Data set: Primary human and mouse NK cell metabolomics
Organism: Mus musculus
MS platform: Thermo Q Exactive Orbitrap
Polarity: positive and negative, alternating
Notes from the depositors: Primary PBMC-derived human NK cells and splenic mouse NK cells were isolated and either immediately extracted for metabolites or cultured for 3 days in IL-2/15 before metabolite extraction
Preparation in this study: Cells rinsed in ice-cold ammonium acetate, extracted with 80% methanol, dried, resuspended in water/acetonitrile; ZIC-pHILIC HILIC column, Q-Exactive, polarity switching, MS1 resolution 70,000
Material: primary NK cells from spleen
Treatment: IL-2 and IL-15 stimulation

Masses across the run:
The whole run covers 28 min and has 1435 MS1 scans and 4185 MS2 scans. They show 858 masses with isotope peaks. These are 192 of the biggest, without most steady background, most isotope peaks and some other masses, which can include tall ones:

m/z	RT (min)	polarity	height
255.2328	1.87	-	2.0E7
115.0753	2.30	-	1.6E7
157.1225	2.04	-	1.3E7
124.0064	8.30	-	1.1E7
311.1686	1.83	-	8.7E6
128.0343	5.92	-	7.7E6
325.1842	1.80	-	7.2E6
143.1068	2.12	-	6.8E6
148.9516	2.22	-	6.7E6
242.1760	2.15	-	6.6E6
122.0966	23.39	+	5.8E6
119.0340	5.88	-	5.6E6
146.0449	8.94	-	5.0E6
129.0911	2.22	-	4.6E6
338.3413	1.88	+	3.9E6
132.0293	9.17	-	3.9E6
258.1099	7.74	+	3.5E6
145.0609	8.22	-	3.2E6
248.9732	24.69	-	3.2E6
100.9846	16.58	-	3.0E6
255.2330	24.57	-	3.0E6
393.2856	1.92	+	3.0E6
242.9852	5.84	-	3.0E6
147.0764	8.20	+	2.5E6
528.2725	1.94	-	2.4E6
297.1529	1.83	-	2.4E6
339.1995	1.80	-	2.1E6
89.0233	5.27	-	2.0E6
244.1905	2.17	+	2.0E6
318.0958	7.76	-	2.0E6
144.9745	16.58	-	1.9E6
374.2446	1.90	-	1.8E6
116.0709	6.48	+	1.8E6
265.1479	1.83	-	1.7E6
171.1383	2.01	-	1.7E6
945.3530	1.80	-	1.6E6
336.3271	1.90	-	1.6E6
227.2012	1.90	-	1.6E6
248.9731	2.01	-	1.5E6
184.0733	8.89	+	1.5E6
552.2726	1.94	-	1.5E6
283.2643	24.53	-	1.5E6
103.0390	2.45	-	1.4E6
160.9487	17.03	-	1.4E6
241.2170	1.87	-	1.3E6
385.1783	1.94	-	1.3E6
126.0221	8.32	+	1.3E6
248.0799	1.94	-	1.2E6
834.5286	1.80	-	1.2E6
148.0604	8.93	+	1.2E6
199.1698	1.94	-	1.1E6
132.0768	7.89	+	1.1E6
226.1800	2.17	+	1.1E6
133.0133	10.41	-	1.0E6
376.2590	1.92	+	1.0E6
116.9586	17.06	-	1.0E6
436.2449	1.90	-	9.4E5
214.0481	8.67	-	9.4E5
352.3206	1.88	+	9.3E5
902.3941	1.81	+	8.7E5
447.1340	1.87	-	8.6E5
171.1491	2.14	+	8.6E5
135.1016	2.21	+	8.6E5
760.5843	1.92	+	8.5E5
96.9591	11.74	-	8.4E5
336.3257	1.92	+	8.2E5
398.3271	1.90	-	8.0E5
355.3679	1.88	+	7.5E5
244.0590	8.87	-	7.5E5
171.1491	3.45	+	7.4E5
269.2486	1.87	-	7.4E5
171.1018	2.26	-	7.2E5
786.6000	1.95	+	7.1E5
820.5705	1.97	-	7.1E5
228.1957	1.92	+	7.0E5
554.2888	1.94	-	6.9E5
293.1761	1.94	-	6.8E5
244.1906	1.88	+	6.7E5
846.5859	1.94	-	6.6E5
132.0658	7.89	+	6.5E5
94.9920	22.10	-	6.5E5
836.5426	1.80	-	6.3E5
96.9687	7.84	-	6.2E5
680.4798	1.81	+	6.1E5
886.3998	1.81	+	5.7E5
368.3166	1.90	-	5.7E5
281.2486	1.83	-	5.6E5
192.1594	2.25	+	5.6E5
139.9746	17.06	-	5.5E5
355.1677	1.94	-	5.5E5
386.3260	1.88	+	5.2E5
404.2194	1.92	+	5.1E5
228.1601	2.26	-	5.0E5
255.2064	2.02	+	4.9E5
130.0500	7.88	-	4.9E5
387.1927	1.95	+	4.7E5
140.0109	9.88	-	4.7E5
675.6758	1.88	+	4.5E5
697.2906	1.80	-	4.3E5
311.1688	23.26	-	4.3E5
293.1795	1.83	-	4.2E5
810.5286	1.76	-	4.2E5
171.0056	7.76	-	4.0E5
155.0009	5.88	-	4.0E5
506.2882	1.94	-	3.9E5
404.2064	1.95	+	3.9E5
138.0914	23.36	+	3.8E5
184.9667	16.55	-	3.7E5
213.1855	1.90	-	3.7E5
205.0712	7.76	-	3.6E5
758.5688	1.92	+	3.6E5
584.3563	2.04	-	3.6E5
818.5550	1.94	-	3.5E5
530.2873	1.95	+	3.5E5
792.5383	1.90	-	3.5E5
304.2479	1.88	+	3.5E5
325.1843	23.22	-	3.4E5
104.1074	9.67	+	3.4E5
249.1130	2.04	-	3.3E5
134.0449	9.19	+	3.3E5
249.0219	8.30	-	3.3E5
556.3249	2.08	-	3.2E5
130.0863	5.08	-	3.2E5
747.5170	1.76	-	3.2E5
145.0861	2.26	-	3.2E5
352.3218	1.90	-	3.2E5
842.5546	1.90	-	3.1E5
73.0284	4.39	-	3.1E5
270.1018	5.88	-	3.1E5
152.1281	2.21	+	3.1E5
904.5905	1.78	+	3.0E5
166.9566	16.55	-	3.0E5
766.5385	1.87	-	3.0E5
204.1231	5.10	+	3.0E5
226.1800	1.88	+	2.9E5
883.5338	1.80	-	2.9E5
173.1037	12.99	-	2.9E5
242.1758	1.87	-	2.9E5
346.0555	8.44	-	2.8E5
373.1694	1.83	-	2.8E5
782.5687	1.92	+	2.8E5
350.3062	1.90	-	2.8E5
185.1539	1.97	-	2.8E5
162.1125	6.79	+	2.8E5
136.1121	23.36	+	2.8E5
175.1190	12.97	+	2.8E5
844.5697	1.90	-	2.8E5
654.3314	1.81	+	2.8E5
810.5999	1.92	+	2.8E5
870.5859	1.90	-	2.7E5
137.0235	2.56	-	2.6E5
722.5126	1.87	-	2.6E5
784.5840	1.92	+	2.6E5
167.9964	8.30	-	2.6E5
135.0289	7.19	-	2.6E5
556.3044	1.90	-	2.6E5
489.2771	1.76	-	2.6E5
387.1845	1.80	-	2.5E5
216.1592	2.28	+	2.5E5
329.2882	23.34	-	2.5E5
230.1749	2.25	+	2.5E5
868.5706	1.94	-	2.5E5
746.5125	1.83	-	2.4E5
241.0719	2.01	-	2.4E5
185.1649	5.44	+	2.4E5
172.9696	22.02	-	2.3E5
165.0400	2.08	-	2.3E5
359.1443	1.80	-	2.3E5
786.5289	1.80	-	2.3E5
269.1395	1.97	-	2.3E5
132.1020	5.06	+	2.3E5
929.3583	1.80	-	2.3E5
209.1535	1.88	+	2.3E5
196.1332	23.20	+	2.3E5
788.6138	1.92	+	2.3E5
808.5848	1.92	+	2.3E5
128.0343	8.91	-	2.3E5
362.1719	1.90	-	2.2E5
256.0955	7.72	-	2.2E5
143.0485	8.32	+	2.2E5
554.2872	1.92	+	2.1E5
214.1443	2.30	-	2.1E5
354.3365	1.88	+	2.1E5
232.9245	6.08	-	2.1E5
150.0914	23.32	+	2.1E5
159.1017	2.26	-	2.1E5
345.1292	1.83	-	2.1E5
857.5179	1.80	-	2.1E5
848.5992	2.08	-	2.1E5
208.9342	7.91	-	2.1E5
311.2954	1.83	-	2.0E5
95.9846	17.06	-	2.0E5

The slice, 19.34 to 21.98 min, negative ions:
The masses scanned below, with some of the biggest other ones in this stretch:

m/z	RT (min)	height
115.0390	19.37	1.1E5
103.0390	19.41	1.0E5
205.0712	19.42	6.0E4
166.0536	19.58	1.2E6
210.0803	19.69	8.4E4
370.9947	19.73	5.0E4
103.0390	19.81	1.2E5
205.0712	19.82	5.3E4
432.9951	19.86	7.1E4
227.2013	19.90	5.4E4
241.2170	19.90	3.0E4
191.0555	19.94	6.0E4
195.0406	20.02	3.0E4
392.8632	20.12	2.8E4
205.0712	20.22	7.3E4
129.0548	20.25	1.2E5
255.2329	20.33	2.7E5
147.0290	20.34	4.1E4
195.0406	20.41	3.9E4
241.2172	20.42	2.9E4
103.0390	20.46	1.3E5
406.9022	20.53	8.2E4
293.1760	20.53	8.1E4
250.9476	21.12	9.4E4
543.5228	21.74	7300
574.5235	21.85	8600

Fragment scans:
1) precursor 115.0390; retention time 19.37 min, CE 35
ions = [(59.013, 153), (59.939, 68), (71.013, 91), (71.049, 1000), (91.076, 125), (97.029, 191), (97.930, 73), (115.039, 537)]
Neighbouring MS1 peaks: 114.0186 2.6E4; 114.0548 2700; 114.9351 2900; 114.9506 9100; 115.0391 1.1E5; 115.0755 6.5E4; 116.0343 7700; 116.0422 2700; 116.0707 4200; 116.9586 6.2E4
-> Likely formula C5H8O3 ([M-H]-, ion C5H7O3-). Confidence 0.85.
Assigned peaks:
115.039 C5H7O3- (precursor)
97.029 C5H5O2-
71.049 C4H7O-
71.013 C3H3O2-
59.013 C2H3O2-
Chance of each structure for C5H8O3 [M-H]-:
5-oxopentanoate, O=CCCCC(=O)O: 0.18
Levulinic acid, CC(=O)CCC(=O)O: 0.07
4-hydroxypent-2-enoic acid, CC(O)C=CC(=O)O: 0.06
2-Methylacetoacetic acid, CC(=O)C(C)C(=O)O: 0.04
5-hydroxypent-4-enoic acid, O=C(O)CCC=CO (in silico): 0.03
other: 0.62

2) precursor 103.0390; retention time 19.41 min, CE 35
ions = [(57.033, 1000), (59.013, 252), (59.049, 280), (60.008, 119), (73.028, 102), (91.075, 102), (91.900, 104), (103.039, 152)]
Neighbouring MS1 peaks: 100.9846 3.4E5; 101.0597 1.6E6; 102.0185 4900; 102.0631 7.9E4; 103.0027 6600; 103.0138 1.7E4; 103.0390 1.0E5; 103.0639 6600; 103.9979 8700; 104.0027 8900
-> Neutral losses: CH2O to 73.028, CO2 to 59.049, CH2O2 to 57.033. Formula candidates: C4H7O3-, score 0.77. Assuming C4H7O3-: assigned ions: 73.028 C3H5O2-, 59.049 C3H7O-, 59.013 C2H3O2-, 57.033 C3H5O-. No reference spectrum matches.

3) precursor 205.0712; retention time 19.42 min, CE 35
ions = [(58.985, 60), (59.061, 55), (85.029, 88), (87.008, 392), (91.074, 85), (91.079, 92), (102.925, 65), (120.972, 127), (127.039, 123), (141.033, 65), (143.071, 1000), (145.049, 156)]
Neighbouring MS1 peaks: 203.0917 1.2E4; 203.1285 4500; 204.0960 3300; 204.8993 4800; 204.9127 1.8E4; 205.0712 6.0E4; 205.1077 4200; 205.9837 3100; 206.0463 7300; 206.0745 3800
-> Ion formula C8H13O6-; adduct and structure open. Confidence 0.92.
Assigned peaks:
145.049 C6H9O4-
143.071 C7H11O3-
127.039 C6H7O3-
87.008 C3H3O3-
85.029 C4H5O2-

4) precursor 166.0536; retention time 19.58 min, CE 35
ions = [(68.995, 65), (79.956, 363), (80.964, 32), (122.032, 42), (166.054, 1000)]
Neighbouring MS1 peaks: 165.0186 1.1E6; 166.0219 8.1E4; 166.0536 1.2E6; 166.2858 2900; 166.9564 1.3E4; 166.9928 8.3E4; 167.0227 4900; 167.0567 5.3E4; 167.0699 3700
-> Formula candidates: C5H12NO3S-, score 0.55. If right, neutral C5H13NO3S, [M-H]-. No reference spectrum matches.

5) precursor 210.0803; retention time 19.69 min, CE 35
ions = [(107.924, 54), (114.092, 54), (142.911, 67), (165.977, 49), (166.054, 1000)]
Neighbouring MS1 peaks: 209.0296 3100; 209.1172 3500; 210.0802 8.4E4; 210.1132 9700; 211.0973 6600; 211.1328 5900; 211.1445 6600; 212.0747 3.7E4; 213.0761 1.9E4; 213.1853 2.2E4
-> Formula candidates: C7H16NO4S-, score 0.45. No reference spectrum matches.

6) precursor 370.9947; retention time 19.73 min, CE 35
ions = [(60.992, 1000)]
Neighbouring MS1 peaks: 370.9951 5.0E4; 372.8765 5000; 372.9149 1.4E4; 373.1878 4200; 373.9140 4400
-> Formula candidates: C10H13O11P2-, score 0.26. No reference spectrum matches.

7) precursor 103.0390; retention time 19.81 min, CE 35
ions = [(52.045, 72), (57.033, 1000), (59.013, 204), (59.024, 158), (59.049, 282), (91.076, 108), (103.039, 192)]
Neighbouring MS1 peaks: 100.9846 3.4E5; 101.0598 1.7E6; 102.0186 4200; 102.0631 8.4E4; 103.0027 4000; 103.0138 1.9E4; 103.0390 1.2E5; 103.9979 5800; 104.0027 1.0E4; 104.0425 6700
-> Neutral losses: CO2 to 59.049, CH2O2 to 57.033. Formula candidates: C4H7O3-, score 0.80. Assuming C4H7O3-: assigned ions: 59.049 C3H7O-, 59.013 C2H3O2-, 57.033 C3H5O-. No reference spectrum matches.

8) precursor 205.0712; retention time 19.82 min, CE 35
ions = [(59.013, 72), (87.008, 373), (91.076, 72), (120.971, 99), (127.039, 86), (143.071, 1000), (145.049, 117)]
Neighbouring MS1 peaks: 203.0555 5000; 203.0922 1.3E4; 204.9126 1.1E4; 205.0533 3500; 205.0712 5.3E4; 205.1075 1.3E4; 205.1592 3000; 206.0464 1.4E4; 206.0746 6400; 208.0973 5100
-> Ion formula C8H13O6-; adduct and structure open. Confidence 0.92.
Assigned peaks:
145.049 C6H9O4-
143.071 C7H11O3-
127.039 C6H7O3-
91.076 C4H11O2-
87.008 C3H3O3-
59.013 C2H3O2-

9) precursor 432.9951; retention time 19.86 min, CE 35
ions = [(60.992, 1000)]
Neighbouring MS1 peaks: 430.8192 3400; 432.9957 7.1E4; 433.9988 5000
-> Formula candidates: C11H15O14P2-, score 0.45. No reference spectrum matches.

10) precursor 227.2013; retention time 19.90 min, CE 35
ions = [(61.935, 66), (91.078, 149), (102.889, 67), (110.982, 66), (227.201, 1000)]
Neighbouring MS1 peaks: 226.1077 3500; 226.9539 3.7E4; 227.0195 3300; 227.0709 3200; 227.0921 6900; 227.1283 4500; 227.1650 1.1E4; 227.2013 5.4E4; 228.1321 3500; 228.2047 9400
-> Ion formula probably C14H27O2-. The spectrum may be mixed.

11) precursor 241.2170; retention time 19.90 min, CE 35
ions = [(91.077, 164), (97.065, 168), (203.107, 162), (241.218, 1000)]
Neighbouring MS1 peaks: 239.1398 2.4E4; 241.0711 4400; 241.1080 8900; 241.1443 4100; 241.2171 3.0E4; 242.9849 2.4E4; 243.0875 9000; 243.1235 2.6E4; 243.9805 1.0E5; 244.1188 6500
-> Ion formula probably C15H29O2-. Confidence 0.70.
Assigned peaks:
241.218 C15H29O2- (precursor)
97.065 C6H9O-
91.077 C4H11O2-
Chance of each structure for C15H30O2 [M-H]-:
Hexyl nonanoate, CCCCCCCCC(=O)OCCCCCC: 0.34
other: 0.66

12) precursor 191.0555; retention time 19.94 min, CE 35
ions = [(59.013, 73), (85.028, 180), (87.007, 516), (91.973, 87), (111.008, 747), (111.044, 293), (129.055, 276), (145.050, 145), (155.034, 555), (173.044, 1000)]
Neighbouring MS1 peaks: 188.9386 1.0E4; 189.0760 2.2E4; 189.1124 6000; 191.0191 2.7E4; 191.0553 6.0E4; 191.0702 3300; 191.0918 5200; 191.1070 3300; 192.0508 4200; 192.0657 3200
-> Ion formula probably C7H11O6-. Confidence 0.72.
Assigned peaks:
173.044 C7H9O5-
155.034 C7H7O4-
145.050 C6H9O4-
129.055 C6H9O3-
111.044 C6H7O2-
111.008 C5H3O3-
87.007 C3H3O3-
85.028 C4H5O2-
59.013 C2H3O2-

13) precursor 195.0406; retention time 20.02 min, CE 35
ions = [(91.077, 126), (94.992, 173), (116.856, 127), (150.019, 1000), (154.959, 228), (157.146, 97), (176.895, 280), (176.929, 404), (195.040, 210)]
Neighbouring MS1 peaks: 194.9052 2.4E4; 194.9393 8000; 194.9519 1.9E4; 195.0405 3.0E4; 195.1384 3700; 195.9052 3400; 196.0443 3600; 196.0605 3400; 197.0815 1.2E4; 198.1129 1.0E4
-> Ion formula probably C8H7N2O4-. The spectrum may be mixed.

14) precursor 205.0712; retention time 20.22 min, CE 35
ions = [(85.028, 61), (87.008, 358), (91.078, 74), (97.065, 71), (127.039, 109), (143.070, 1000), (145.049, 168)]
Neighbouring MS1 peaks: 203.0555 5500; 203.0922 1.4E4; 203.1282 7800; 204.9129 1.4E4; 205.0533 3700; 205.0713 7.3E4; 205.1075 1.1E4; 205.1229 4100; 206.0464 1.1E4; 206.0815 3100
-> Ion formula C8H13O6-; adduct and structure open. Confidence 0.92.
Assigned peaks:
145.049 C6H9O4-
143.070 C7H11O3-
127.039 C6H7O3-
97.065 C6H9O-
91.078 C4H11O2-
87.008 C3H3O3-
85.028 C4H5O2-

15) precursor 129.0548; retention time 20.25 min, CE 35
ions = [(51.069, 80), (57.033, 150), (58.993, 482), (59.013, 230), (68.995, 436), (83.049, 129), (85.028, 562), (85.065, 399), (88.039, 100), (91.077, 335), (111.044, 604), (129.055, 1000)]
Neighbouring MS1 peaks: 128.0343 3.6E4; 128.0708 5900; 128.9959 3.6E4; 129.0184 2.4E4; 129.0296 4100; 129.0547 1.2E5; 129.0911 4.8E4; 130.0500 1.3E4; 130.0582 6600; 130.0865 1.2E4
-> Ion formula probably C6H9O3-. Confidence 0.77. The spectrum may be mixed.
Assigned peaks:
129.055 C6H9O3- (precursor)
111.044 C6H7O2-
85.065 C5H9O-
85.028 C4H5O2-
83.049 C5H7O-
59.013 C2H3O2-
57.033 C3H5O-

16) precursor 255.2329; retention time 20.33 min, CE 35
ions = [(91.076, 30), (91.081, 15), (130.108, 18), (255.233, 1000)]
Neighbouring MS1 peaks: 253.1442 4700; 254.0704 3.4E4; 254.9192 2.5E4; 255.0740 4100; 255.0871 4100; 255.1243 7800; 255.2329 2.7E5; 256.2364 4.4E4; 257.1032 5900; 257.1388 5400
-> Ion formula probably C16H31O2-.

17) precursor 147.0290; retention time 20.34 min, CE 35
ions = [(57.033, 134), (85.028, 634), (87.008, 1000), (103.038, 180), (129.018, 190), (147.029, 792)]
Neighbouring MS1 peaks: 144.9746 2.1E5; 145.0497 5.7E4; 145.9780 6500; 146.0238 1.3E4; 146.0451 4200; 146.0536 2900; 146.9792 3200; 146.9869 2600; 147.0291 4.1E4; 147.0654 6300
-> Ion formula C5H7O5-; adduct and structure open. Confidence 1.00.
Assigned peaks:
147.029 C5H7O5- (precursor)
129.018 C5H5O4-
87.008 C3H3O3-
85.028 C4H5O2-
57.033 C3H5O-

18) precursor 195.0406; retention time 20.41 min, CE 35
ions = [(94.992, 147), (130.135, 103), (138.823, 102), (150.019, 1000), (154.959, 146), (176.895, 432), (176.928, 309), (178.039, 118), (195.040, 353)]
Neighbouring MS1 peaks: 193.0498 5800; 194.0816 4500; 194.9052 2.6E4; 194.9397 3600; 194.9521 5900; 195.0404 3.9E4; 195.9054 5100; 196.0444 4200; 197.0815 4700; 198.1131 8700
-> Ion formula probably C8H7N2O4-.

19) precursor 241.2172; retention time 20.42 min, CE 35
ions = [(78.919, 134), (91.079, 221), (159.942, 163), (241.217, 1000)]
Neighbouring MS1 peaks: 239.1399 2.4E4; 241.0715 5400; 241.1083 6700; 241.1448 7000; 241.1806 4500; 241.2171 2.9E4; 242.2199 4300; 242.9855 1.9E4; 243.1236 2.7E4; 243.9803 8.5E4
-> Ion formula probably C15H29O2-.

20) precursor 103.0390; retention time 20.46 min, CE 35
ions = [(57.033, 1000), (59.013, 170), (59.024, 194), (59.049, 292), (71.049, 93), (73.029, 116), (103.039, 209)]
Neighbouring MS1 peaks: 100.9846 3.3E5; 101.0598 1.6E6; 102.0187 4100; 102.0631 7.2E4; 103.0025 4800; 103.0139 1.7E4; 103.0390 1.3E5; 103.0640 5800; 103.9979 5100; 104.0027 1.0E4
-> Ion formula probably C4H7O3-. The call may need more than this one scan. Confidence 0.68.
Assigned peaks:
103.039 C4H7O3- (precursor)
73.029 C3H5O2-
59.049 C3H7O-
59.013 C2H3O2-
57.033 C3H5O-

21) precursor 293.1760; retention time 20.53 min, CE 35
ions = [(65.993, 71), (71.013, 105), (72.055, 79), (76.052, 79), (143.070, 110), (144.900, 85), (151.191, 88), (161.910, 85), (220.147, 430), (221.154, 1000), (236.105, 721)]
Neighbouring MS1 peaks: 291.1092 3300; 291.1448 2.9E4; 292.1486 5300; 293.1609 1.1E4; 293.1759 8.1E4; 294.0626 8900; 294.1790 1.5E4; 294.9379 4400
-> Tentatively CC(C)(C)C1=CC(O)(CCC(=O)O)C=C(C(C)(C)C)C1=O or a related isomer (C17H26O4, [M-H]-). Confidence 0.50.
Assigned peaks:
221.154 C14H21O2-
71.013 C3H3O2-
Chance of each structure for C17H26O4 [M-H]-:
CC(C)(C)C1=CC(O)(CCC(=O)O)C=C(C(C)(C)C)C1=O: 0.33
2-(3,5-ditert-butyl-4-hydroxyphenoxy)propanoic acid, CC(Oc1cc(C(C)(C)C)c(O)c(C(C)(C)C)c1)C(=O)O: 0.10
other: 0.57

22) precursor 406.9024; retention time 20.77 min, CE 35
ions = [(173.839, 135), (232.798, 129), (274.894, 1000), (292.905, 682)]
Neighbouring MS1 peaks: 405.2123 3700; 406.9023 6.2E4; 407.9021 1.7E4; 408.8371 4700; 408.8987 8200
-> Reads as inorganic or metal-containing ion. Confidence 0.65.

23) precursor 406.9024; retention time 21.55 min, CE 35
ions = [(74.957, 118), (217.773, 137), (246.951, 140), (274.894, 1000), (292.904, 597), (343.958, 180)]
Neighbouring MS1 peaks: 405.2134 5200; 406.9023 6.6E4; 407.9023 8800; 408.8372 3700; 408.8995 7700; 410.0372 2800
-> Reads as inorganic or metal-containing ion. Confidence 0.65.

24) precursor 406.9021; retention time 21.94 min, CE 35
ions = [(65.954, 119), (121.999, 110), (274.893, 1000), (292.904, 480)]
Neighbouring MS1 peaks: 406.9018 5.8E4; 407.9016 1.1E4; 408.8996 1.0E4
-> Reads as inorganic or metal-containing ion. Confidence 0.65.

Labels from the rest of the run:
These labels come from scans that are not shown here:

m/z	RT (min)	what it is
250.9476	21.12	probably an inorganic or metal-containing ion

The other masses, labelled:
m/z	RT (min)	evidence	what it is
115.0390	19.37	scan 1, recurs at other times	probably C5H8O3 [M-H]- (perhaps background, or a peak's tail)
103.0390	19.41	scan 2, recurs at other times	unknown (perhaps background, or a peak's tail)
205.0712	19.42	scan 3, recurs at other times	C8H13O6- (perhaps background, or a peak's tail)
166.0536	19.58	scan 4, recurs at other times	unknown (perhaps background, or a peak's tail)
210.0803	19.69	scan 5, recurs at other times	unknown (perhaps background, or a peak's tail)
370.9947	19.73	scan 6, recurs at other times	unknown (perhaps background, or a peak's tail)
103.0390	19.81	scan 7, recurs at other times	unknown (perhaps background, or a peak's tail)
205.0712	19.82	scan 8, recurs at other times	C8H13O6- (perhaps background, or a peak's tail)
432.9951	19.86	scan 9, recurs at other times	unknown (perhaps background, or a peak's tail)
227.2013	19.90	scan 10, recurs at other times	tentatively C14H27O2- (the spectrum may be mixed) (perhaps background, or a peak's tail)
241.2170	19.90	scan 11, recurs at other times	tentatively C15H29O2- (perhaps background, or a peak's tail)
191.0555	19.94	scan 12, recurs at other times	tentatively C7H11O6- (perhaps background, or a peak's tail)
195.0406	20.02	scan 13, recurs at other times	tentatively C8H7N2O4- (the spectrum may be mixed) (perhaps background, or a peak's tail)
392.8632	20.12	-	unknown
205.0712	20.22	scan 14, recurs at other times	C8H13O6- (perhaps background, or a peak's tail)
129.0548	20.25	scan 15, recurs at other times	tentatively C6H9O3- (the spectrum may be mixed) (perhaps background, or a peak's tail)
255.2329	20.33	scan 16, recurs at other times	tentatively C16H31O2- (perhaps background, or a peak's tail)
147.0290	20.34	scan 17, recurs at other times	C5H7O5- (perhaps background, or a peak's tail)
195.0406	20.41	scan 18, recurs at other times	tentatively C8H7N2O4- (perhaps background, or a peak's tail)
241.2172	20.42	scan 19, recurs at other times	tentatively C15H29O2- (perhaps background, or a peak's tail)
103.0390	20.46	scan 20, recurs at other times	tentatively C4H7O3- (perhaps background, or a peak's tail)
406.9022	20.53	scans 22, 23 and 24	probably an inorganic or metal-containing ion
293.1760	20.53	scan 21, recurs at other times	tentatively CC(C)(C)C1=CC(O)(CCC(=O)O)C=C(C(C)(C)C)C1=O or an isomer, C17H26O4 [M-H]-, usually a lab contaminant (perhaps background, or a peak's tail)
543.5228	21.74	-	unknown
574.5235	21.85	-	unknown